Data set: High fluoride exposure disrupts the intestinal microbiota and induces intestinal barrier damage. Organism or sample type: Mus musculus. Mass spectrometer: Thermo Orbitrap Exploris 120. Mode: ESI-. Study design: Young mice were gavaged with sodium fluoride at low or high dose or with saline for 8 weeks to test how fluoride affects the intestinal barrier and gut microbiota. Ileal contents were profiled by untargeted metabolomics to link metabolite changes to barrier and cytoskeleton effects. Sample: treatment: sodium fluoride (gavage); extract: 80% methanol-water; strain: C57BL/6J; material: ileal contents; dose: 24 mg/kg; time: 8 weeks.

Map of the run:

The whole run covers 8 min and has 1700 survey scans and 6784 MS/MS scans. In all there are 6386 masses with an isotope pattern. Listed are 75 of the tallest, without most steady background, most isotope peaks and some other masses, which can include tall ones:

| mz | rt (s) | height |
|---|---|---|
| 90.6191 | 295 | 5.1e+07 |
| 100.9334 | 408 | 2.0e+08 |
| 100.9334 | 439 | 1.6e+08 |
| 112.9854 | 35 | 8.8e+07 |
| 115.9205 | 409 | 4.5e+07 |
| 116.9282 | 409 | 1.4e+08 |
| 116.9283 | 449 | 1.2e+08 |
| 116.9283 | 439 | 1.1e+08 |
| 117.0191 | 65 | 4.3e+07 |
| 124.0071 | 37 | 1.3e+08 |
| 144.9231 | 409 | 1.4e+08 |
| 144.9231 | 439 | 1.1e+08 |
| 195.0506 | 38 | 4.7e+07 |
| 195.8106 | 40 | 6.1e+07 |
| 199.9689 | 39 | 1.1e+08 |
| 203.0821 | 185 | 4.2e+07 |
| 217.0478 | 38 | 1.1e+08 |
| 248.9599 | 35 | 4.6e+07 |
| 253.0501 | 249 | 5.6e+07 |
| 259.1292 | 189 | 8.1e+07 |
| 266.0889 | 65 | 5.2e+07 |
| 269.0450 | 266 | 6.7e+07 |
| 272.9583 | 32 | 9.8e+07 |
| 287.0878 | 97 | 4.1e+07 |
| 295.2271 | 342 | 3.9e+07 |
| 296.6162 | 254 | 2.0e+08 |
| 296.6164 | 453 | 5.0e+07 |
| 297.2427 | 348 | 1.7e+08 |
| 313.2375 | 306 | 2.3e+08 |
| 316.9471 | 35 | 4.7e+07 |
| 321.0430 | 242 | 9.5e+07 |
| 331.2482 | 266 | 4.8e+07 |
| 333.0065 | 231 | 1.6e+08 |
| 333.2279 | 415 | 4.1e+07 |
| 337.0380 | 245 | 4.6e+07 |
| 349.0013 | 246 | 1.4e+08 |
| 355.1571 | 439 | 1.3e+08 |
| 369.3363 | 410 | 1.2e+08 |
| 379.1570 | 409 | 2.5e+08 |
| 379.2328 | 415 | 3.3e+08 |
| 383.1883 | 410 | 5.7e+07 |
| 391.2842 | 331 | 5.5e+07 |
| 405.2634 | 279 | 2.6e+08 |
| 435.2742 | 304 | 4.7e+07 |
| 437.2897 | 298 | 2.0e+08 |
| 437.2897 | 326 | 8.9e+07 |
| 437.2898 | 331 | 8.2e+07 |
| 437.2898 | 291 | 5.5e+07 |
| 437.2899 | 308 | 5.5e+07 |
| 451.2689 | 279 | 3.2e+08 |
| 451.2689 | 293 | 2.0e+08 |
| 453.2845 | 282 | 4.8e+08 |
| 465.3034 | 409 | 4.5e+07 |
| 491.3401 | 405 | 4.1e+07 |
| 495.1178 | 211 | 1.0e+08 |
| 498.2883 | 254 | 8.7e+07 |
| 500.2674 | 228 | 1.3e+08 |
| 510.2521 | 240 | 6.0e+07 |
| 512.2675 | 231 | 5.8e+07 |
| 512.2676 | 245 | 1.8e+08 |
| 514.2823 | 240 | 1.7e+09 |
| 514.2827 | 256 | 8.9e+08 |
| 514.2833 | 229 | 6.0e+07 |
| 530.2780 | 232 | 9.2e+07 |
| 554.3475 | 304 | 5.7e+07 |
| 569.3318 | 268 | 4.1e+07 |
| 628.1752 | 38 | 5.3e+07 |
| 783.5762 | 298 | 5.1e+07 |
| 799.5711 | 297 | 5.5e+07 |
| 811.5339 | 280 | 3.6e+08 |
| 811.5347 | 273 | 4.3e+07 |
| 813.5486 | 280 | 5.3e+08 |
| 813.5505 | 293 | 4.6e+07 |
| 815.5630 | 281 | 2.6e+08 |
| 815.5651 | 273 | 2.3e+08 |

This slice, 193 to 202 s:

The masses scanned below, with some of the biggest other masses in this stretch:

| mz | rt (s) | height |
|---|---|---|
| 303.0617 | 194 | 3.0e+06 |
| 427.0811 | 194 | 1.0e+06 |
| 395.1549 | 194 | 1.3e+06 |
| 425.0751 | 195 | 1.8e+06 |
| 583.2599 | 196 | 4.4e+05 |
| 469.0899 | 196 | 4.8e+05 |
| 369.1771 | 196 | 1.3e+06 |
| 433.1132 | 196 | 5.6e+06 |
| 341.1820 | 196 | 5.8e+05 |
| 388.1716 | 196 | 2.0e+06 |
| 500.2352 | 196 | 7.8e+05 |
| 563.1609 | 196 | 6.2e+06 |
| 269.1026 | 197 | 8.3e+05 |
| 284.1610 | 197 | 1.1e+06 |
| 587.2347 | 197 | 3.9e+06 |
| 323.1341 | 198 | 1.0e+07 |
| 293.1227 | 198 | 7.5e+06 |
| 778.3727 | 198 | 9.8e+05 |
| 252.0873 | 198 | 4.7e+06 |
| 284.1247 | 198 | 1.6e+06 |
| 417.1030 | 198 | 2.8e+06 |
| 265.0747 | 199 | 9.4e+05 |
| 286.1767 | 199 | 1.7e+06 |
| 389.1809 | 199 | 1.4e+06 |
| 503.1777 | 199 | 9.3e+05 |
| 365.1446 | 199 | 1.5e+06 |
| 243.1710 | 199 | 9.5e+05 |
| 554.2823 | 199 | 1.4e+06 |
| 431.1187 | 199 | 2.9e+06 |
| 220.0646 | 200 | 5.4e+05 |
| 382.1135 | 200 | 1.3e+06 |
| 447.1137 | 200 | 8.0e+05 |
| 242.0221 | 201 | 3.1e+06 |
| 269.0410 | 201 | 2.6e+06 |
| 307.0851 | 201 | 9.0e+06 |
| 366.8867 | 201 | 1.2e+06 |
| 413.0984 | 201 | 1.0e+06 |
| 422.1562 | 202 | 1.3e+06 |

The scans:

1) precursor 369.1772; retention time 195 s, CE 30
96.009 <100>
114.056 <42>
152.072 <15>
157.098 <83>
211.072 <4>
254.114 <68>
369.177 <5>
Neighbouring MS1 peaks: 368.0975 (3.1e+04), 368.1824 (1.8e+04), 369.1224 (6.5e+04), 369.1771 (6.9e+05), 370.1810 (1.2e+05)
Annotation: Composition C16H25N4O6-; not identified further.
Annotated peaks: m/z 96.009 C4H2NO2-; m/z 114.056 C5H8NO2-; m/z 152.072 C8H10NO2-; m/z 157.098 C7H13N2O2-; m/z 211.072 C9H11N2O4- (C7H14N2O2 lost); m/z 254.114 C11H16N3O4- (C5H9NO2 lost); m/z 369.177 C16H25N4O6- precursor

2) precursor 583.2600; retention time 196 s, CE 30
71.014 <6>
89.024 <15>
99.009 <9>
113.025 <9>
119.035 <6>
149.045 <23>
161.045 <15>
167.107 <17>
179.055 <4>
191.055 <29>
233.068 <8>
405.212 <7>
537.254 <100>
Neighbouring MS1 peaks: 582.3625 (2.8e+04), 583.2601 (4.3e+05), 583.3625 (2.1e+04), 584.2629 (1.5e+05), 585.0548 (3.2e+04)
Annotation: Composition C25H43O15-; not identified further.
Annotated peaks: m/z 71.014 C3H3O2-; m/z 89.024 C3H5O3-; m/z 99.009 C4H3O3-; m/z 113.025 C5H5O3-; m/z 119.035 C4H7O4-; m/z 149.045 C5H9O5-; m/z 161.045 C6H9O5-; m/z 167.107 C10H15O2-; m/z 179.055 C6H11O6-; m/z 191.055 C7H11O6-; m/z 405.212 C19H33O9- (C6H10O6 lost); m/z 537.254 C24H41O13- (CH2O2 lost)

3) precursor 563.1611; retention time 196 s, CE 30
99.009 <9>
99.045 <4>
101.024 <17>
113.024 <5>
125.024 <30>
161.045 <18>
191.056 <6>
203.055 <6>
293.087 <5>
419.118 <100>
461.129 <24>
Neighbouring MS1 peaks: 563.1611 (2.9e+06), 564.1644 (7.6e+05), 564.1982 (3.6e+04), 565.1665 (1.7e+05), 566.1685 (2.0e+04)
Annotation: Composition C23H31O16-; not identified further.
Annotated peaks: m/z 99.009 C4H3O3-; m/z 99.045 C5H7O2-; m/z 101.024 C4H5O3-; m/z 113.024 C5H5O3-; m/z 125.024 C6H5O3-; m/z 161.045 C6H9O5-; m/z 191.056 C7H11O6-; m/z 203.055 C8H11O6-; m/z 293.087 C11H17O9-; m/z 419.118 C17H23O12- (C6H8O4 lost); m/z 461.129 C19H25O13- (C4H6O3 lost)

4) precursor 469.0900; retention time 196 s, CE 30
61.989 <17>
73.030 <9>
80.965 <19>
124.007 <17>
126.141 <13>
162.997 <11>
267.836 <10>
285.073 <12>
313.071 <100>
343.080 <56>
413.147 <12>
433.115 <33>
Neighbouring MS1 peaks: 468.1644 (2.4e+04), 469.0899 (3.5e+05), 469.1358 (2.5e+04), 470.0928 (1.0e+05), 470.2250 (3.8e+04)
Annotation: Composition C21H22ClO10-; not identified further. This ion alone may not settle the call.

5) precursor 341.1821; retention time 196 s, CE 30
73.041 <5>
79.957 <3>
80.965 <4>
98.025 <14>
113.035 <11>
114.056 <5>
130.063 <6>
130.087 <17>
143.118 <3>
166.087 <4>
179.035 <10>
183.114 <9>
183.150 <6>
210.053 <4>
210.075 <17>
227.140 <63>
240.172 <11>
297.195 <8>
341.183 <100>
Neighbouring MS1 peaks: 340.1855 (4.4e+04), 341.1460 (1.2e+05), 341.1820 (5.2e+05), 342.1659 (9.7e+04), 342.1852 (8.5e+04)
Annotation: Ion C15H25N4O5-, likely [M-H]- of C15H26N4O5; structure open. Likely class: Polypeptides.
Annotated peaks: m/z 73.041 C2H5N2O-; m/z 98.025 C4H4NO2-; m/z 113.035 C4H5N2O2-; m/z 114.056 C5H8NO2-; m/z 130.063 C4H8N3O2-; m/z 130.087 C6H12NO2-; m/z 143.118 C7H15N2O- (C8H10N2O4 lost); m/z 166.087 C9H12NO2- (C6H13N3O3 lost); m/z 183.114 C9H15N2O2- (C6H10N2O3 lost); m/z 183.150 C10H19N2O- (C5H6N2O4 lost); m/z 210.075 C8H10N4O3-•; m/z 227.140 C11H19N2O3- (C4H6N2O2 lost); m/z 240.172 C12H22N3O2- (C3H3NO3 lost); m/z 341.183 C15H25N4O5- precursor

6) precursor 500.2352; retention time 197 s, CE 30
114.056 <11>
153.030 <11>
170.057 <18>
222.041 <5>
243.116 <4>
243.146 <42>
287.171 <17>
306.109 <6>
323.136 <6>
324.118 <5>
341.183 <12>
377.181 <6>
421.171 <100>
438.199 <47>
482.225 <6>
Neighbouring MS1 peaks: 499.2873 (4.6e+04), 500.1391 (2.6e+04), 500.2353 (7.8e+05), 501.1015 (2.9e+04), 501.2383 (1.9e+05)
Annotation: Ion C21H34N5O9-, likely [M-H]- of C21H35N5O9; structure open.
Annotated peaks: m/z 114.056 C5H8NO2-; m/z 153.030 C6H5N2O3-; m/z 170.057 C6H8N3O3-; m/z 243.146 C10H19N4O3-; m/z 287.171 C12H23N4O4-; m/z 306.109 C14H16N3O5- (C7H18N2O4 lost); m/z 323.136 C14H19N4O5- (C7H15NO4 lost); m/z 377.181 C17H29O9- (C4H5N5 lost); m/z 421.171 C19H25N4O7-; m/z 438.199 C19H28N5O7- (C2H6O2 lost); m/z 482.225 C21H32N5O8- (H2O lost)

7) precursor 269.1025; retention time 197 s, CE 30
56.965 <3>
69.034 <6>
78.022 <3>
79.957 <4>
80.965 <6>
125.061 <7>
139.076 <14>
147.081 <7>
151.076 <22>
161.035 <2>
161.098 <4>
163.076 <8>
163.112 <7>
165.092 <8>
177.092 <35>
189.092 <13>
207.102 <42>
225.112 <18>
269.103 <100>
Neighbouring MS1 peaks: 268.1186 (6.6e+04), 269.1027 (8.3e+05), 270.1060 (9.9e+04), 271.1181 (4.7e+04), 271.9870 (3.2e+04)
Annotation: Ion C13H17O6-, likely [M-H]- of C13H18O6; structure open.
Annotated peaks: m/z 69.034 C4H5O-; m/z 125.061 C7H9O2- (C6H8O4 lost); m/z 139.076 C8H11O2- (C5H6O4 lost); m/z 147.081 C10H11O- (C3H6O5 lost); m/z 151.076 C9H11O2- (C4H6O4 lost); m/z 161.098 C11H13O- (C2H4O5 lost); m/z 163.076 C10H11O2- (C3H6O4 lost); m/z 163.112 C11H15O- (C2H2O5 lost); m/z 165.092 C10H13O2- (C3H4O4 lost); m/z 177.092 C11H13O2- (C2H4O4 lost); m/z 189.092 C12H13O2- (CH4O4 lost); m/z 207.102 C12H15O3- (CH2O3 lost); m/z 269.103 C13H17O6- precursor

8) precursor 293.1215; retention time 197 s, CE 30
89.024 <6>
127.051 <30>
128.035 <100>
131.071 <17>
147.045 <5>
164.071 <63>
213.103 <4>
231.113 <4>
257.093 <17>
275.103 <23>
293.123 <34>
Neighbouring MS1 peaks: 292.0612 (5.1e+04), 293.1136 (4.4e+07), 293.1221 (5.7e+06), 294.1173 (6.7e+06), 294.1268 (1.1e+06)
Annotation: Formula: undetermined. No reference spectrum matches. The spectrum may be mixed.

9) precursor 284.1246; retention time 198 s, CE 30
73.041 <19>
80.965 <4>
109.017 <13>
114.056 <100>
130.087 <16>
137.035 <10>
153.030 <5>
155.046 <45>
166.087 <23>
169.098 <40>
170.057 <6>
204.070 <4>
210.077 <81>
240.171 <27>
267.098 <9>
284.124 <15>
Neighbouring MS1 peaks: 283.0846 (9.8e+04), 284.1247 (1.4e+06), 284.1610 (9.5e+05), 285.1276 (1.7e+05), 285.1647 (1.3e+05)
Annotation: Ion C12H18N3O5-, likely [M-H]- of C12H19N3O5; structure open.
Annotated peaks: m/z 73.041 C2H5N2O-; m/z 109.017 C5H3NO2-•; m/z 114.056 C5H8NO2- (C7H10N2O3 lost); m/z 130.087 C6H12NO2- (C6H6N2O3 lost); m/z 137.035 C6H5N2O2- (C6H13NO3 lost); m/z 153.030 C6H5N2O3- (C6H13NO2 lost); m/z 155.046 C6H7N2O3- (C6H11NO2 lost); m/z 166.087 C9H12NO2- (C3H6N2O3 lost); m/z 169.098 C8H13N2O2- (C4H5NO3 lost); m/z 170.057 C6H8N3O3- (C6H10O2 lost); m/z 210.077 C10H12NO4- (C2H6N2O lost); m/z 267.098 C12H15N2O5- (NH3 lost); m/z 284.124 C12H18N3O5- precursor

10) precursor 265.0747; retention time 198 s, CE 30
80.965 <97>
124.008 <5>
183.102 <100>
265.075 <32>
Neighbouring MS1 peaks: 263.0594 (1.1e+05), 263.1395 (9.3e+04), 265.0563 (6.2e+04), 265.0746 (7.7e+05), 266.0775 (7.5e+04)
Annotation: Composition C10H17O6S-; not identified further.
Annotated peaks: m/z 80.965 HO3S- (C10H16O3 lost); m/z 183.102 C10H15O3- (H2O3S lost); m/z 265.075 C10H17O6S- precursor

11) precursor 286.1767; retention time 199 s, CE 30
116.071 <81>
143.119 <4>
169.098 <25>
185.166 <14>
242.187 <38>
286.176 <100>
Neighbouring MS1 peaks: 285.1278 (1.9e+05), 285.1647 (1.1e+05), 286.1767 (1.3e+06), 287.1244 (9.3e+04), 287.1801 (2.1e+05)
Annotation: Composition C13H24N3O4-; not identified further.
Annotated peaks: m/z 116.071 C5H10NO2- (C8H14N2O2 lost); m/z 143.119 C7H15N2O- (C6H9NO3 lost); m/z 169.098 C8H13N2O2- (C5H11NO2 lost); m/z 185.166 C10H21N2O- (C3H3NO3 lost); m/z 242.187 C12H24N3O2- (CO2 lost); m/z 286.176 C13H24N3O4- precursor

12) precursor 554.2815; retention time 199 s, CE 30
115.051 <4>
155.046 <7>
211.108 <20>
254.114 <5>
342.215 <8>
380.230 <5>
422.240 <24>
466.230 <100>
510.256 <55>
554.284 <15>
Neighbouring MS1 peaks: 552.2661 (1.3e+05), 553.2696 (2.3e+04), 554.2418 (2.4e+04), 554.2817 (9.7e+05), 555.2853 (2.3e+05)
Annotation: Ion C25H40N5O9-, likely [M-H]- of C25H41N5O9; structure open.
Annotated peaks: m/z 115.051 C4H7N2O2-; m/z 155.046 C6H7N2O3-; m/z 211.108 C10H15N2O3-; m/z 254.114 C11H16N3O4-; m/z 342.215 C15H28N5O4-; m/z 380.230 C18H30N5O4- (C7H10O5 lost); m/z 422.240 C20H32N5O5- (C5H8O4 lost); m/z 466.230 C21H32N5O7- (C4H8O2 lost); m/z 510.256 C23H36N5O8- (C2H4O lost); m/z 554.284 C25H40N5O9- precursor
Ranked candidates for C25H41N5O9 [M-H]-: 20% CC(=O)NC(C(=O)NC(C(=O)NC(C(=O)N1CCCC1C(=O)N1CCCC1C(=O)O)C(C)C)C(C)O)C(C)O (in silico); 80% something else

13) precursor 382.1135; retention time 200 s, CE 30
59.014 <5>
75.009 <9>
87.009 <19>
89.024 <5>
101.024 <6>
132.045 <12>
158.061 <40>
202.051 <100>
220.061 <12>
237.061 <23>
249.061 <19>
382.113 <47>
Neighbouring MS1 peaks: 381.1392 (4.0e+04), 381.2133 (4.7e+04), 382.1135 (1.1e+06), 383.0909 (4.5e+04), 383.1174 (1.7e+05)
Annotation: Ion C17H20NO9-, likely [M-H]- of C17H21NO9; structure open.
Annotated peaks: m/z 59.014 C2H3O2-; m/z 75.009 C2H3O3-; m/z 87.009 C3H3O3-; m/z 89.024 C3H5O3-; m/z 101.024 C4H5O3-; m/z 132.045 C8H6NO-; m/z 158.061 C10H8NO-; m/z 202.051 C11H8NO3- (C6H12O6 lost); m/z 220.061 C11H10NO4- (C6H10O5 lost); m/z 237.061 C8H13O8- (C9H7NO lost); m/z 249.061 C9H13O8- (C8H7NO lost); m/z 382.113 C17H20NO9- precursor
Ranked candidates for C17H21NO9 [M-H]-: 9% O=C(O)C(Cc1c[nH]c2ccc(O)cc12)OC1OC(CO)C(O)C(O)C1O (in silico); 3% O=C(O)C(CC1C(=O)Nc2ccccc21)OC1OC(CO)C(O)C(O)C1O (in silico); 88% something else

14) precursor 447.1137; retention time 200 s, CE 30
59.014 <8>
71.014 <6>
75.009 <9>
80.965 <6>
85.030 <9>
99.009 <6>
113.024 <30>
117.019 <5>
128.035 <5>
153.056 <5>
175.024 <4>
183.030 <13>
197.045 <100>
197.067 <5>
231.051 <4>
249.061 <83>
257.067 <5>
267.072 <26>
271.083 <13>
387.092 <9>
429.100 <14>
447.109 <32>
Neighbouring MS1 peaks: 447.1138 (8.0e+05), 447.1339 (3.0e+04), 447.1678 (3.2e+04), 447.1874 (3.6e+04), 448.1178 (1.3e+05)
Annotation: Composition C18H23O13-; not identified further.
Annotated peaks: m/z 59.014 C2H3O2-; m/z 71.014 C3H3O2-; m/z 75.009 C2H3O3-; m/z 85.030 C4H5O2-; m/z 99.009 C4H3O3-; m/z 113.024 C5H5O3-; m/z 117.019 C4H5O4-; m/z 153.056 C8H9O3-; m/z 175.024 C6H7O6-; m/z 183.030 C8H7O5-; m/z 197.045 C9H9O5-; m/z 197.067 C6H13O7-; m/z 231.051 C9H11O7-; m/z 249.061 C9H13O8- (C9H10O5 lost); m/z 267.072 C9H15O9- (C9H8O4 lost); m/z 387.092 C16H19O11- (C2H4O2 lost); m/z 447.109 C18H23O13- precursor

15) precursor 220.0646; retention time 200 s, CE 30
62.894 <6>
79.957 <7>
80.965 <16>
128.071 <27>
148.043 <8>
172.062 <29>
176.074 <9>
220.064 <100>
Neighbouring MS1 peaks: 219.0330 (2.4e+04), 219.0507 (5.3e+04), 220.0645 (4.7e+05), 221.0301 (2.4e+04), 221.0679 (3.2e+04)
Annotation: Ion C8H14NO4S-, likely [M-H]- of C8H15NO4S; structure open.
Annotated peaks: m/z 80.965 HO3S- (C8H13NO lost); m/z 128.071 C6H10NO2- (C2H4O2S lost); m/z 148.043 C5H10NO2S- (C3H4O2 lost); m/z 172.062 C7H10NO4- (CH4S lost); m/z 176.074 C7H14NO2S- (CO2 lost); m/z 220.064 C8H14NO4S- precursor
Ranked candidates for C8H15NO4S [M-H]-: 13% N-lactoyl-Methionine, CSCCC(NC(=O)C(C)O)C(=O)O; 10% 2-(1-carboxyethylamino)-4-methylsulfanylbutanoic acid, CSCCC(NC(C)C(=O)O)C(=O)O; 77% something else

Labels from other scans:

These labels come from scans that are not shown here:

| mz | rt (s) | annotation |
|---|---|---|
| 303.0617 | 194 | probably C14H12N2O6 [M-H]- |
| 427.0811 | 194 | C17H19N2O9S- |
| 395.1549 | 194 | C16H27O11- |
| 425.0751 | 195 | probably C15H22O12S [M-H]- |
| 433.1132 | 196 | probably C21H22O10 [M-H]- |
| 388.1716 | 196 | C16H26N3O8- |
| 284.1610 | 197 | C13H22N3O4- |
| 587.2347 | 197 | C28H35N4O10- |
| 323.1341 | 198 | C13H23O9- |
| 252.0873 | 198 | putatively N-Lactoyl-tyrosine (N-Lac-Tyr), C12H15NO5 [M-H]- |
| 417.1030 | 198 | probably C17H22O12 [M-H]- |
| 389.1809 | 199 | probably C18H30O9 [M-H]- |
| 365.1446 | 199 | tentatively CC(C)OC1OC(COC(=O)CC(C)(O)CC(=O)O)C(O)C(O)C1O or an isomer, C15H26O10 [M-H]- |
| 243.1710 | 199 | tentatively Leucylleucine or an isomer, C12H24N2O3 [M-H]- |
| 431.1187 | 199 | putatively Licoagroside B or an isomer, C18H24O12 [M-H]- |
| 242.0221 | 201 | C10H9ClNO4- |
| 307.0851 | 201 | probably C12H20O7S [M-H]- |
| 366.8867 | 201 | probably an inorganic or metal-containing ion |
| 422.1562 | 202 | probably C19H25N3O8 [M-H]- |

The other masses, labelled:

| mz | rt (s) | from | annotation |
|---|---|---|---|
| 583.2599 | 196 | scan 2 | C25H43O15- |
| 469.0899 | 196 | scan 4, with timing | probably [M+Cl]- of the molecule that gives 433.1132 (C21H22O10) |
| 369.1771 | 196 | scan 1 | C16H25N4O6- |
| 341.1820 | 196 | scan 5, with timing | C15H25N4O5-, probably an in-source fragment of the molecule that gives 500.2352 (C21H35N5O9) |
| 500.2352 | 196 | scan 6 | probably C21H35N5O9 [M-H]- |
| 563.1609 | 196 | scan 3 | C23H31O16- |
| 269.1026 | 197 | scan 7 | probably C13H18O6 [M-H]- |
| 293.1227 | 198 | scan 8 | unlabelled |
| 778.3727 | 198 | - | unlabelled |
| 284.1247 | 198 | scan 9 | probably C12H19N3O5 [M-H]- |
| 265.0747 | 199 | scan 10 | C10H17O6S- |
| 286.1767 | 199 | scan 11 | C13H24N3O4- |
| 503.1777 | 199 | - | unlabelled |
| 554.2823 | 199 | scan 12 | probably C25H41N5O9 [M-H]- |
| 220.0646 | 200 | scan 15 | probably C8H15NO4S [M-H]- |
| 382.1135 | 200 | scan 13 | probably C17H21NO9 [M-H]- |
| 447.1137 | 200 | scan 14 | C18H23O13- |
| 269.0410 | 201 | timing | probably [M+NO3]- of the molecule that gives 242.0221 (C10H9NO4) |
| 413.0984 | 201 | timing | probably [2M-H]- of the molecule that gives 242.0221 (C10H9NO4) |

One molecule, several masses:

- At 196 s, 2 masses probably come from one molecule, C21H22O10: 433.1132 [M-H]- and 469.0899 [M+Cl]-.
- At 196 s, 2 masses probably come from one molecule, C21H35N5O9: 500.2352 [M-H]- and 341.1820 fragment.
- At 201 s, 3 masses probably come from one molecule, C10H9NO4: 242.0221 [M+Cl]-, 269.0410 [M+NO3]- and 413.0984 [2M-H]-.